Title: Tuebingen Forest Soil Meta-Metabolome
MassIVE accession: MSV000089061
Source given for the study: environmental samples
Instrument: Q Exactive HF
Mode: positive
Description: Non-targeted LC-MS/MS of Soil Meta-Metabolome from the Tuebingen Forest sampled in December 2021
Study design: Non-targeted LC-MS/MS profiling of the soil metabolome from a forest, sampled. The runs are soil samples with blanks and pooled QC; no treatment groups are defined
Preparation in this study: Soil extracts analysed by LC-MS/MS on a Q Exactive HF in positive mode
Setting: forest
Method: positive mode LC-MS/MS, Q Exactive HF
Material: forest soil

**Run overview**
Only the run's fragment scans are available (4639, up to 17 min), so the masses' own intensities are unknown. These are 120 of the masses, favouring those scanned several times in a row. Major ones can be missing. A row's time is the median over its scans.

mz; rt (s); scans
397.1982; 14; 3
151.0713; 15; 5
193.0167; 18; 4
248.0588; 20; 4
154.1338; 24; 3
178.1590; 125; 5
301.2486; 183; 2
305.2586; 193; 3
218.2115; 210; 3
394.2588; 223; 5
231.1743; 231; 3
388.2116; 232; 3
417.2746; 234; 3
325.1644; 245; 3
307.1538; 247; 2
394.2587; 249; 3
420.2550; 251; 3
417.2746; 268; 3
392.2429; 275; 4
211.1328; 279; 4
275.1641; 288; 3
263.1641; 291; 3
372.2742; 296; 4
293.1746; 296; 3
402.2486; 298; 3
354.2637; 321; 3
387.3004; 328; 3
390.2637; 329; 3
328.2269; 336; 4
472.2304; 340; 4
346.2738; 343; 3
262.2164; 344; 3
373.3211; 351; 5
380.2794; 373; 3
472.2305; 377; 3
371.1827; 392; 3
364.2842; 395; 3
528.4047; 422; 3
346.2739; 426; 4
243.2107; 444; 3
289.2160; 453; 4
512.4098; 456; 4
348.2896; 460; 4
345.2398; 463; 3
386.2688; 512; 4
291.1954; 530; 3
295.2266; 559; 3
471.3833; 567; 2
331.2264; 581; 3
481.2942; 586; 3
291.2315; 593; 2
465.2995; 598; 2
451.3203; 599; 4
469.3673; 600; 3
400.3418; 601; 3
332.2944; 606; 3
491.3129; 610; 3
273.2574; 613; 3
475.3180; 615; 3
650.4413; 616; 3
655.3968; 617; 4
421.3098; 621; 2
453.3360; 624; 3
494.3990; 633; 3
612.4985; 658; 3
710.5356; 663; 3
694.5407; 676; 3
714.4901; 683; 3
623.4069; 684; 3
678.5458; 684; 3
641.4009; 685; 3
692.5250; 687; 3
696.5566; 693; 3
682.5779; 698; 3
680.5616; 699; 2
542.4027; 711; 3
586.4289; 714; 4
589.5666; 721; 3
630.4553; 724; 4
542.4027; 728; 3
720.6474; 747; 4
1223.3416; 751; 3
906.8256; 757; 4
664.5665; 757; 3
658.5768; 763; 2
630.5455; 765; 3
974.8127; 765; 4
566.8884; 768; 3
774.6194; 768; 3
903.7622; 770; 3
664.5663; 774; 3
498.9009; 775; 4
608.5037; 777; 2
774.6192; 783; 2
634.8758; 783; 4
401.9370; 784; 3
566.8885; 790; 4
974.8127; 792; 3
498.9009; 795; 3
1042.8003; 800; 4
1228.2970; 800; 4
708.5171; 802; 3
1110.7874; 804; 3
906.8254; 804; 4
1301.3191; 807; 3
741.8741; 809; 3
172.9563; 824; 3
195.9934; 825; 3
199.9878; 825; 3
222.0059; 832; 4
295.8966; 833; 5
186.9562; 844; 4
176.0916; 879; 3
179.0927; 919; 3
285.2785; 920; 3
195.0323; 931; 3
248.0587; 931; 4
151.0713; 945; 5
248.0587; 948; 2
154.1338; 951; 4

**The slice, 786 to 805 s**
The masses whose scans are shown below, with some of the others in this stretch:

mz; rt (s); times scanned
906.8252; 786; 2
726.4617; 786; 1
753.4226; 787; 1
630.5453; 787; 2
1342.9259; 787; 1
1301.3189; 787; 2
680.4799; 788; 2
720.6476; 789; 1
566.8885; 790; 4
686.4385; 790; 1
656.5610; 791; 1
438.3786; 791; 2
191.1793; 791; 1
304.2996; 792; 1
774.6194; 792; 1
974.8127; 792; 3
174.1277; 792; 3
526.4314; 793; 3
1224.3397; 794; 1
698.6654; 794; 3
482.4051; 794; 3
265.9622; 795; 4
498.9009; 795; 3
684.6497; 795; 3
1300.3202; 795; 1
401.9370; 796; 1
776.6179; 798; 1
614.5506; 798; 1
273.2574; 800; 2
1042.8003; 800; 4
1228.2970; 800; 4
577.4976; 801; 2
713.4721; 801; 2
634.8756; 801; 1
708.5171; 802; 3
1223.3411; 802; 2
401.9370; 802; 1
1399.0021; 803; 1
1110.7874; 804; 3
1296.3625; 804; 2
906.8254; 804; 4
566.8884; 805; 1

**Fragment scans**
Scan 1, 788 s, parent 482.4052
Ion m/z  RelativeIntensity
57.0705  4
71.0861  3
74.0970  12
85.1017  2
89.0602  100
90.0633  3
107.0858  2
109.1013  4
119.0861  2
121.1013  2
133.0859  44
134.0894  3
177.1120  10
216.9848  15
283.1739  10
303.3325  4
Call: C25H56NO7+; most likely C25H52O7 as [M+NH4]+. No structure assigned. (p = 0.92). Class: Organooxygen compounds.
Peak assignments:
57.0705 = C4H9+
Chance of each structure for C25H52O7 [M+NH4]+:
CCCCCCCCCCCCCOCCOCCOCCOCCOCCOCCO (0.21)
CCCCCCCCCCCC(C)OCCOCCOCCOCCOCCOCCO (in silico) (0.12)
CC(C)CCCCCCCCCCOCCOCCOCCOCCOCCOCCO (0.03)
not listed (0.64)

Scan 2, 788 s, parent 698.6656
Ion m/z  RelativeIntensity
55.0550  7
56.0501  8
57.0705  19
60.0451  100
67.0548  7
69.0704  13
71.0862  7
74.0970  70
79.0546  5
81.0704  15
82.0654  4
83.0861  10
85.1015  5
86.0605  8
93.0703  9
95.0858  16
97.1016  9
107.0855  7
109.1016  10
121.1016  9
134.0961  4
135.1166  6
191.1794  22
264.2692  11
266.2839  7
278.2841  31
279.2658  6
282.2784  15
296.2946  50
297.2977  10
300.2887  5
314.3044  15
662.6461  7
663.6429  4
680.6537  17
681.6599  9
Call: C43H88NO5+; most likely C43H87NO5 as [M+H]+. No structure assigned. (p = 0.92).
Peak assignments:
55.0550 = C4H7+
56.0501 = C3H6N+
57.0705 = C4H9+
60.0451 = C2H6NO+
67.0548 = C5H7+
69.0704 = C5H9+
71.0862 = C5H11+
74.0970 = C4H12N+
79.0546 = C6H7+
81.0704 = C6H9+
82.0654 = C5H8N+
83.0861 = C6H11+
85.1015 = C6H13+
86.0605 = C4H8NO+
93.0703 = C7H9+
95.0858 = C7H11+
97.1016 = C7H13+
107.0855 = C8H11+
109.1016 = C8H13+
134.0961 = C9H12N+
191.1794 = C14H23+
264.2692 = C18H34N+
266.2839 = C18H36N+
278.2841 = C19H36N+
296.2946 = C19H38NO+
662.6461 = C43H84NO3+

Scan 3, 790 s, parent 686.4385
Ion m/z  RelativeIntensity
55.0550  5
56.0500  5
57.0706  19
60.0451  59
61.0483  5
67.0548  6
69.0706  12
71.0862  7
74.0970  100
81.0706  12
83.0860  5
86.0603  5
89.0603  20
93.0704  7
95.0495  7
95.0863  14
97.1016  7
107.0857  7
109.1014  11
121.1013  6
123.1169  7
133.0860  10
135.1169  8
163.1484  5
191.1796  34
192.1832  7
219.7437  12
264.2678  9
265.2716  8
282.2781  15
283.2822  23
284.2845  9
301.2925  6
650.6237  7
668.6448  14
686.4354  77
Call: Fragments with one fitting formula: 163.1484 C12H19+, 109.1014 C8H13+, 107.0857 C8H11+, 97.1016 C7H13+, 95.0495 C6H7O+, 93.0704 C7H9+, 89.0603 C4H9O2+, 86.0603 C4H8NO+, 83.0860 C6H11+, 67.0548 C5H7+, 56.0500 C3H6N+. Possible markers: 89.0603 (polyethylene glycol unit).

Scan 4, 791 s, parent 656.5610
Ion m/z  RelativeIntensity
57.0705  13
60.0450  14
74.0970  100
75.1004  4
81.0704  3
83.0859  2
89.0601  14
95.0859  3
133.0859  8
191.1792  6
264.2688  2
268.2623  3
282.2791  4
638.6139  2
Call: Candidate ion formulas, none certain: C42H74NO4+, score 0.71. Assuming C42H74NO4+: fragment formulas: 191.1792 C14H23+, 57.0705 C4H9+.

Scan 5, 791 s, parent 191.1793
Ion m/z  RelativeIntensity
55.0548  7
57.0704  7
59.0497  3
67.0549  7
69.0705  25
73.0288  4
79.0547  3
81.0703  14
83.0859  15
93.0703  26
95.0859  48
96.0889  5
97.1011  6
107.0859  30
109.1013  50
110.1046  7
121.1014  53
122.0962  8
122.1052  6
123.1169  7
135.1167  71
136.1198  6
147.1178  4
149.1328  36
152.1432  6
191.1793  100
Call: Ion formula C14H23+; adduct and structure open. Possibly formed in the source. (p = 1.00).
Peak assignments:
55.0548 = C4H7+
57.0704 = C4H9+
67.0549 = C5H7+
69.0705 = C5H9+
79.0547 = C6H7+
81.0703 = C6H9+
83.0859 = C6H11+
93.0703 = C7H9+
95.0859 = C7H11+
97.1011 = C7H13+
107.0859 = C8H11+
109.1013 = C8H13+
149.1328 = C11H17+
191.1793 = C14H23+ (precursor)

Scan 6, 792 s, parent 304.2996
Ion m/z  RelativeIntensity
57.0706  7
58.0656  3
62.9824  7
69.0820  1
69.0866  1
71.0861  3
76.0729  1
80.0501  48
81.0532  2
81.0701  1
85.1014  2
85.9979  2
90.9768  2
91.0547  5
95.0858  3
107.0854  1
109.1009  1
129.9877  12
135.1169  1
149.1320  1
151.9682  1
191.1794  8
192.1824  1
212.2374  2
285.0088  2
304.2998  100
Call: Cetylpyridinium, CCCCCCCCCCCCCCCC[n+]1ccccc1 or a close isomer (C21H38N, [M]+). (p = 0.91). Class: Pyridines and derivatives.
Peak assignments:
57.0706 = C4H9+
58.0656 = C3H8N+
71.0861 = C5H11+
80.0501 = C5H6N+
91.0547 = C7H7+
95.0858 = C7H11+
191.1794 = C14H23+
212.2374 = C14H30N+
304.2998 = C21H38N+ (precursor)

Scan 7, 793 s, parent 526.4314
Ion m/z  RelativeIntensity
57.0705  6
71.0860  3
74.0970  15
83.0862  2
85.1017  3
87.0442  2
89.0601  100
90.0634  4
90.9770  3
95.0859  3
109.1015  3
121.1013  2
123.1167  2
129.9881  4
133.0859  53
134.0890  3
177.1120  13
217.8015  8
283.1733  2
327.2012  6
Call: C27H60NO8+; most likely C27H56O8 as [M+NH4]+. No structure assigned. (p = 0.94). Class: Organooxygen compounds.
Peak assignments:
57.0705 = C4H9+
327.2012 = C14H31O8+
Chance of each structure for C27H56O8 [M+NH4]+:
CCCCCCCCCCCCCOCCOCCOCCOCCOCCOCCOCCO (0.19)
CCCCCCCCCCCC(C)OCCOCCOCCOCCOCCOCCOCCO (in silico) (0.10)
not listed (0.71)

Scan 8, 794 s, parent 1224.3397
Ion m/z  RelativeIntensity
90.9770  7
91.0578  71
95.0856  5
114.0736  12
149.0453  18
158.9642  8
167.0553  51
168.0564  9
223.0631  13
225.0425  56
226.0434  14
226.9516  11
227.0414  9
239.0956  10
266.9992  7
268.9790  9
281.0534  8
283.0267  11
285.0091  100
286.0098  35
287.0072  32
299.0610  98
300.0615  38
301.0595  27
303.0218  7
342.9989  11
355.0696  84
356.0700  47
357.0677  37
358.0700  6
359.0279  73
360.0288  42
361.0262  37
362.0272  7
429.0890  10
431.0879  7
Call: Reads as siloxane background ion. (p = 0.95)

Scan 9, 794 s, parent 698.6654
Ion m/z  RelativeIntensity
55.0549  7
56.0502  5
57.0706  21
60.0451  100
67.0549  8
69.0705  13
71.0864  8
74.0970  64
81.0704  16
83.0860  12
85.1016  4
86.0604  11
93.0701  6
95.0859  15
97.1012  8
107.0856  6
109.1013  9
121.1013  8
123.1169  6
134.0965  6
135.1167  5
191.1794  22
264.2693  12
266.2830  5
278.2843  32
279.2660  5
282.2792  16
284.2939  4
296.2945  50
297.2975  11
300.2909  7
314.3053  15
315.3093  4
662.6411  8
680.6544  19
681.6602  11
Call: C43H88NO5+; most likely C43H87NO5 as [M+H]+. No structure assigned. (p = 0.92).
Peak assignments:
55.0549 = C4H7+
56.0502 = C3H6N+
57.0706 = C4H9+
60.0451 = C2H6NO+
67.0549 = C5H7+
69.0705 = C5H9+
71.0864 = C5H11+
74.0970 = C4H12N+
81.0704 = C6H9+
83.0860 = C6H11+
85.1016 = C6H13+
86.0604 = C4H8NO+
93.0701 = C7H9+
95.0859 = C7H11+
97.1012 = C7H13+
107.0856 = C8H11+
109.1013 = C8H13+
134.0965 = C9H12N+
191.1794 = C14H23+
264.2693 = C18H34N+
278.2843 = C19H36N+
282.2792 = C18H36NO+
296.2945 = C19H38NO+
300.2909 = C18H38NO2+
314.3053 = C19H40NO2+
680.6544 = C43H86NO4+

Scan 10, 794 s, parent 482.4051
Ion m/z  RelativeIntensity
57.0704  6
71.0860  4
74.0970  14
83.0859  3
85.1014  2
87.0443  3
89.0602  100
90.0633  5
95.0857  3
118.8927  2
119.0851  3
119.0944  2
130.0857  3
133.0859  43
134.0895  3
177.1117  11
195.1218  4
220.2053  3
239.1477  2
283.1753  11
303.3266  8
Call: C25H56NO7+; most likely C25H52O7 as [M+NH4]+. No structure assigned. (p = 0.92).
Peak assignments:
57.0704 = C4H9+
283.1753 = C12H27O7+
Chance of each structure for C25H52O7 [M+NH4]+:
CCCCCCCCCCCCCOCCOCCOCCOCCOCCOCCO (0.21)
CCCCCCCCCCCC(C)OCCOCCOCCOCCOCCOCCO (in silico) (0.12)
CC(C)CCCCCCCCCCOCCOCCOCCOCCOCCOCCO (0.03)
not listed (0.64)

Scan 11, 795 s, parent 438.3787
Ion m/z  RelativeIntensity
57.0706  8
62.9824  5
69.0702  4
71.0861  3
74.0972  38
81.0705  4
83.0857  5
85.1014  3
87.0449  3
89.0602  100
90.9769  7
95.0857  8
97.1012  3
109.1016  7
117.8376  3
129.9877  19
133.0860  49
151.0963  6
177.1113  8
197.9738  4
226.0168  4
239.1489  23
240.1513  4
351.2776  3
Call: Ion formula C23H52NO6+; adduct and structure open. (p = 0.97). Class: Organooxygen compounds.
Peak assignments:
57.0706 = C4H9+
69.0702 = C5H9+
81.0705 = C6H9+
83.0857 = C6H11+
95.0857 = C7H11+
109.1016 = C8H13+
151.0963 = C6H15O4+
239.1489 = C10H23O6+

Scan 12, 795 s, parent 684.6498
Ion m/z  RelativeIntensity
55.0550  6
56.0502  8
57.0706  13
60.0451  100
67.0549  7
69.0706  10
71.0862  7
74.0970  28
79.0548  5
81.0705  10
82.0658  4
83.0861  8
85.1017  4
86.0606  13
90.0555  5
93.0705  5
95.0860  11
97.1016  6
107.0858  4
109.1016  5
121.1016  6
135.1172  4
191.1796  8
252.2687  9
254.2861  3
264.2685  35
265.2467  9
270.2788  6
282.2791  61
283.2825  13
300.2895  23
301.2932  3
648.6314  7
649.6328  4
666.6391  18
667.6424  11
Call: C42H86NO5+; most likely C42H85NO5 as [M+H]+. No structure assigned. (p = 0.98).
Peak assignments:
55.0550 = C4H7+
56.0502 = C3H6N+
57.0706 = C4H9+
60.0451 = C2H6NO+
67.0549 = C5H7+
69.0706 = C5H9+
71.0862 = C5H11+
74.0970 = C4H12N+
79.0548 = C6H7+
81.0705 = C6H9+
83.0861 = C6H11+
86.0606 = C4H8NO+
90.0555 = C3H8NO2+
93.0705 = C7H9+
95.0860 = C7H11+
97.1016 = C7H13+
107.0858 = C8H11+
109.1016 = C8H13+
191.1796 = C14H23+
252.2687 = C17H34N+
264.2685 = C18H34N+
270.2788 = C17H36NO+
282.2791 = C18H36NO+
300.2895 = C18H38NO2+
648.6314 = C42H82NO3+
666.6391 = C42H84NO4+

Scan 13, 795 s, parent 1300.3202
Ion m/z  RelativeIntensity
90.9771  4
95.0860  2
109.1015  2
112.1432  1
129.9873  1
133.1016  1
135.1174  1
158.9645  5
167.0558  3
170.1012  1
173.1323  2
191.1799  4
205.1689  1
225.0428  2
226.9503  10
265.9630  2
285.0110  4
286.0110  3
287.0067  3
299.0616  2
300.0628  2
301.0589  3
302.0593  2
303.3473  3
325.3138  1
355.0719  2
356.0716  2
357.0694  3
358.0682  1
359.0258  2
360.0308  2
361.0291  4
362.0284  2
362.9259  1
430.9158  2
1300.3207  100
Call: Fragments with one fitting formula: 109.1015 C8H13+, 95.0860 C7H11+.

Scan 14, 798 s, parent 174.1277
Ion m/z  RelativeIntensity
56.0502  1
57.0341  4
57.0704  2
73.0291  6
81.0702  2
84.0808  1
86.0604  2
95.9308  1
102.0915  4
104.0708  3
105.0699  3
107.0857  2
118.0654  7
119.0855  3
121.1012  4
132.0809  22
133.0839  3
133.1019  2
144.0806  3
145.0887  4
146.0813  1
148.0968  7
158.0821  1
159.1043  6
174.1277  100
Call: C12H16N+; most likely C12H15N as [M+H]+. No structure assigned. (p = 0.93).
Peak assignments:
56.0502 = C3H6N+
57.0704 = C4H9+
81.0702 = C6H9+
84.0808 = C5H10N+
105.0699 = C8H9+
107.0857 = C8H11+
118.0654 = C8H8N+
119.0855 = C9H11+
132.0809 = C9H10N+
144.0806 = C10H10N+
159.1043 = C11H13N+•
174.1277 = C12H16N+ (precursor)
Chance of each structure for C12H15N [M+H]+:
2,2,4-Trimethyl-1,2-dihydroquinoline, CC1=CC(C)(C)Nc2ccccc21 (0.19)
CC1Cc2cccc3c2N1C(C)C3 (0.09)
not listed (0.72)

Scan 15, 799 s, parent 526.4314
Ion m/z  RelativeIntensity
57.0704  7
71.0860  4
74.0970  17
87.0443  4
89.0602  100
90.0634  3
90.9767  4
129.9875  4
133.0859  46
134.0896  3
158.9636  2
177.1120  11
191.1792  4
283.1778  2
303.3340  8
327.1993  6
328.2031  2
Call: C27H60NO8+; most likely C27H56O8 as [M+NH4]+. No structure assigned. (p = 0.94). Class: Organooxygen compounds.
Peak assignments:
57.0704 = C4H9+
87.0443 = C4H7O2+
Chance of each structure for C27H56O8 [M+NH4]+:
CCCCCCCCCCCCCOCCOCCOCCOCCOCCOCCOCCO (0.19)
CCCCCCCCCCCC(C)OCCOCCOCCOCCOCCOCCOCCO (in silico) (0.10)
not listed (0.71)

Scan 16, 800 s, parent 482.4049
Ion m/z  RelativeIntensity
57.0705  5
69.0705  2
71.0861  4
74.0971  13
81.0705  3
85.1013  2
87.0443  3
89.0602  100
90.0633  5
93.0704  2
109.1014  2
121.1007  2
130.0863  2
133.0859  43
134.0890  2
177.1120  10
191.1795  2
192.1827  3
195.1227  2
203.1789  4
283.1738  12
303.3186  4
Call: C25H56NO7+; most likely C25H52O7 as [M+NH4]+. No structure assigned. (p = 0.92). Class: Organooxygen compounds.
Peak assignments:
57.0705 = C4H9+
Chance of each structure for C25H52O7 [M+NH4]+:
CCCCCCCCCCCCCOCCOCCOCCOCCOCCOCCO (0.21)
CCCCCCCCCCCC(C)OCCOCCOCCOCCOCCOCCO (in silico) (0.12)
CC(C)CCCCCCCCCCOCCOCCOCCOCCOCCOCCO (0.03)
not listed (0.64)

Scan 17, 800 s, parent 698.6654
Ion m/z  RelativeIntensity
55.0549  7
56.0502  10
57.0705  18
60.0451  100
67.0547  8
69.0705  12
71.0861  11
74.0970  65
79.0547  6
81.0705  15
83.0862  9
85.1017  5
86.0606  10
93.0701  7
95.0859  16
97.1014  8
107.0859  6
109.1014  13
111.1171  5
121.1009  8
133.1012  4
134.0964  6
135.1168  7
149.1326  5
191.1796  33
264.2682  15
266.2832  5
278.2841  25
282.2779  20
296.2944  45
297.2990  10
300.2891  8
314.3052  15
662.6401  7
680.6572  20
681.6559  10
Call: C43H88NO5+; most likely C43H87NO5 as [M+H]+. No structure assigned. (p = 0.92).
Peak assignments:
55.0549 = C4H7+
56.0502 = C3H6N+
57.0705 = C4H9+
60.0451 = C2H6NO+
67.0547 = C5H7+
69.0705 = C5H9+
71.0861 = C5H11+
74.0970 = C4H12N+
79.0547 = C6H7+
81.0705 = C6H9+
83.0862 = C6H11+
85.1017 = C6H13+
86.0606 = C4H8NO+
93.0701 = C7H9+
95.0859 = C7H11+
97.1014 = C7H13+
107.0859 = C8H11+
109.1014 = C8H13+
111.1171 = C8H15+
134.0964 = C9H12N+
149.1326 = C11H17+
191.1796 = C14H23+
264.2682 = C18H34N+
278.2841 = C19H36N+
296.2944 = C19H38NO+
314.3052 = C19H40NO2+
680.6572 = C43H86NO4+

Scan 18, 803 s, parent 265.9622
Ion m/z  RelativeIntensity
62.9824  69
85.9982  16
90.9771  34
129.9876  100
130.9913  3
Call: Reads as inorganic or metal-containing ion. (p = 0.80)

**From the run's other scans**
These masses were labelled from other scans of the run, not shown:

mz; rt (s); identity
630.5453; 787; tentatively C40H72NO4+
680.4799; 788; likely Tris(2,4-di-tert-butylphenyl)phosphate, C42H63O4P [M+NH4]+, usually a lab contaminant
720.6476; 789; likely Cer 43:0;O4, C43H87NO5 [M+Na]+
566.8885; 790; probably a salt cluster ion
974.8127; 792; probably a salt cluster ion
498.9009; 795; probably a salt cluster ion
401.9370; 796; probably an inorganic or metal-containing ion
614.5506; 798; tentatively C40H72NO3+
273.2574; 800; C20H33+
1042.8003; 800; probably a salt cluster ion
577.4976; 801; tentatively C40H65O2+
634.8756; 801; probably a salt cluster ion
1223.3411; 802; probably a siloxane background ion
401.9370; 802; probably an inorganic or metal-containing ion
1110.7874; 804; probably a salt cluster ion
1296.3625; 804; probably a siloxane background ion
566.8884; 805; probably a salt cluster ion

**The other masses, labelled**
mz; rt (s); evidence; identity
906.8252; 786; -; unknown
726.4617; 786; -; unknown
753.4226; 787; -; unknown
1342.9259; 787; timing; probably [2M+NH4]+ of the molecule that gives 680.4799 (likely Tris(2,4-di-tert-butylphenyl)phosphate), usually a lab contaminant
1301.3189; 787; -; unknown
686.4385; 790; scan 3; unknown
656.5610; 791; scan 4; unknown
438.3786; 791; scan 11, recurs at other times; C23H52NO6+ (perhaps background, or a peak's tail)
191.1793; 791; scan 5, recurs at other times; C14H23+ (perhaps background, or a peak's tail)
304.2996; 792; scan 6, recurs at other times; Cetylpyridinium or an isomer, C21H38N [M]+, usually a lab contaminant (perhaps background, or a peak's tail)
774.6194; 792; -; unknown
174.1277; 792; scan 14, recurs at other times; probably C12H15N [M+H]+ (perhaps background, or a peak's tail)
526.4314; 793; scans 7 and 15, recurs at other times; probably C27H56O8 [M+NH4]+ (perhaps background, or a peak's tail)
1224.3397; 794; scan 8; probably a siloxane background ion
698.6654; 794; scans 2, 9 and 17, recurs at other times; probably C43H87NO5 [M+H]+ (perhaps background, or a peak's tail)
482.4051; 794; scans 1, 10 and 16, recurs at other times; probably C25H52O7 [M+NH4]+ (perhaps background, or a peak's tail)
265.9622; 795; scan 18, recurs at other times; probably an inorganic or metal-containing ion (perhaps background, or a peak's tail)
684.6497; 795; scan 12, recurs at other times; probably C42H85NO5 [M+H]+ (perhaps background, or a peak's tail)
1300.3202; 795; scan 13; unknown
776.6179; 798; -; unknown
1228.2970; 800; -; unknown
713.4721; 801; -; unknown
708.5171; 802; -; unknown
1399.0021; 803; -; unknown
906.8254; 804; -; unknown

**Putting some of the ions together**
- At 788 s, 2 masses probably come from one molecule, likely Tris(2,4-di-tert-butylphenyl)phosphate (C42H63O4P), usually a lab contaminant: 680.4799 [M+NH4]+ and 1342.9259 [2M+NH4]+.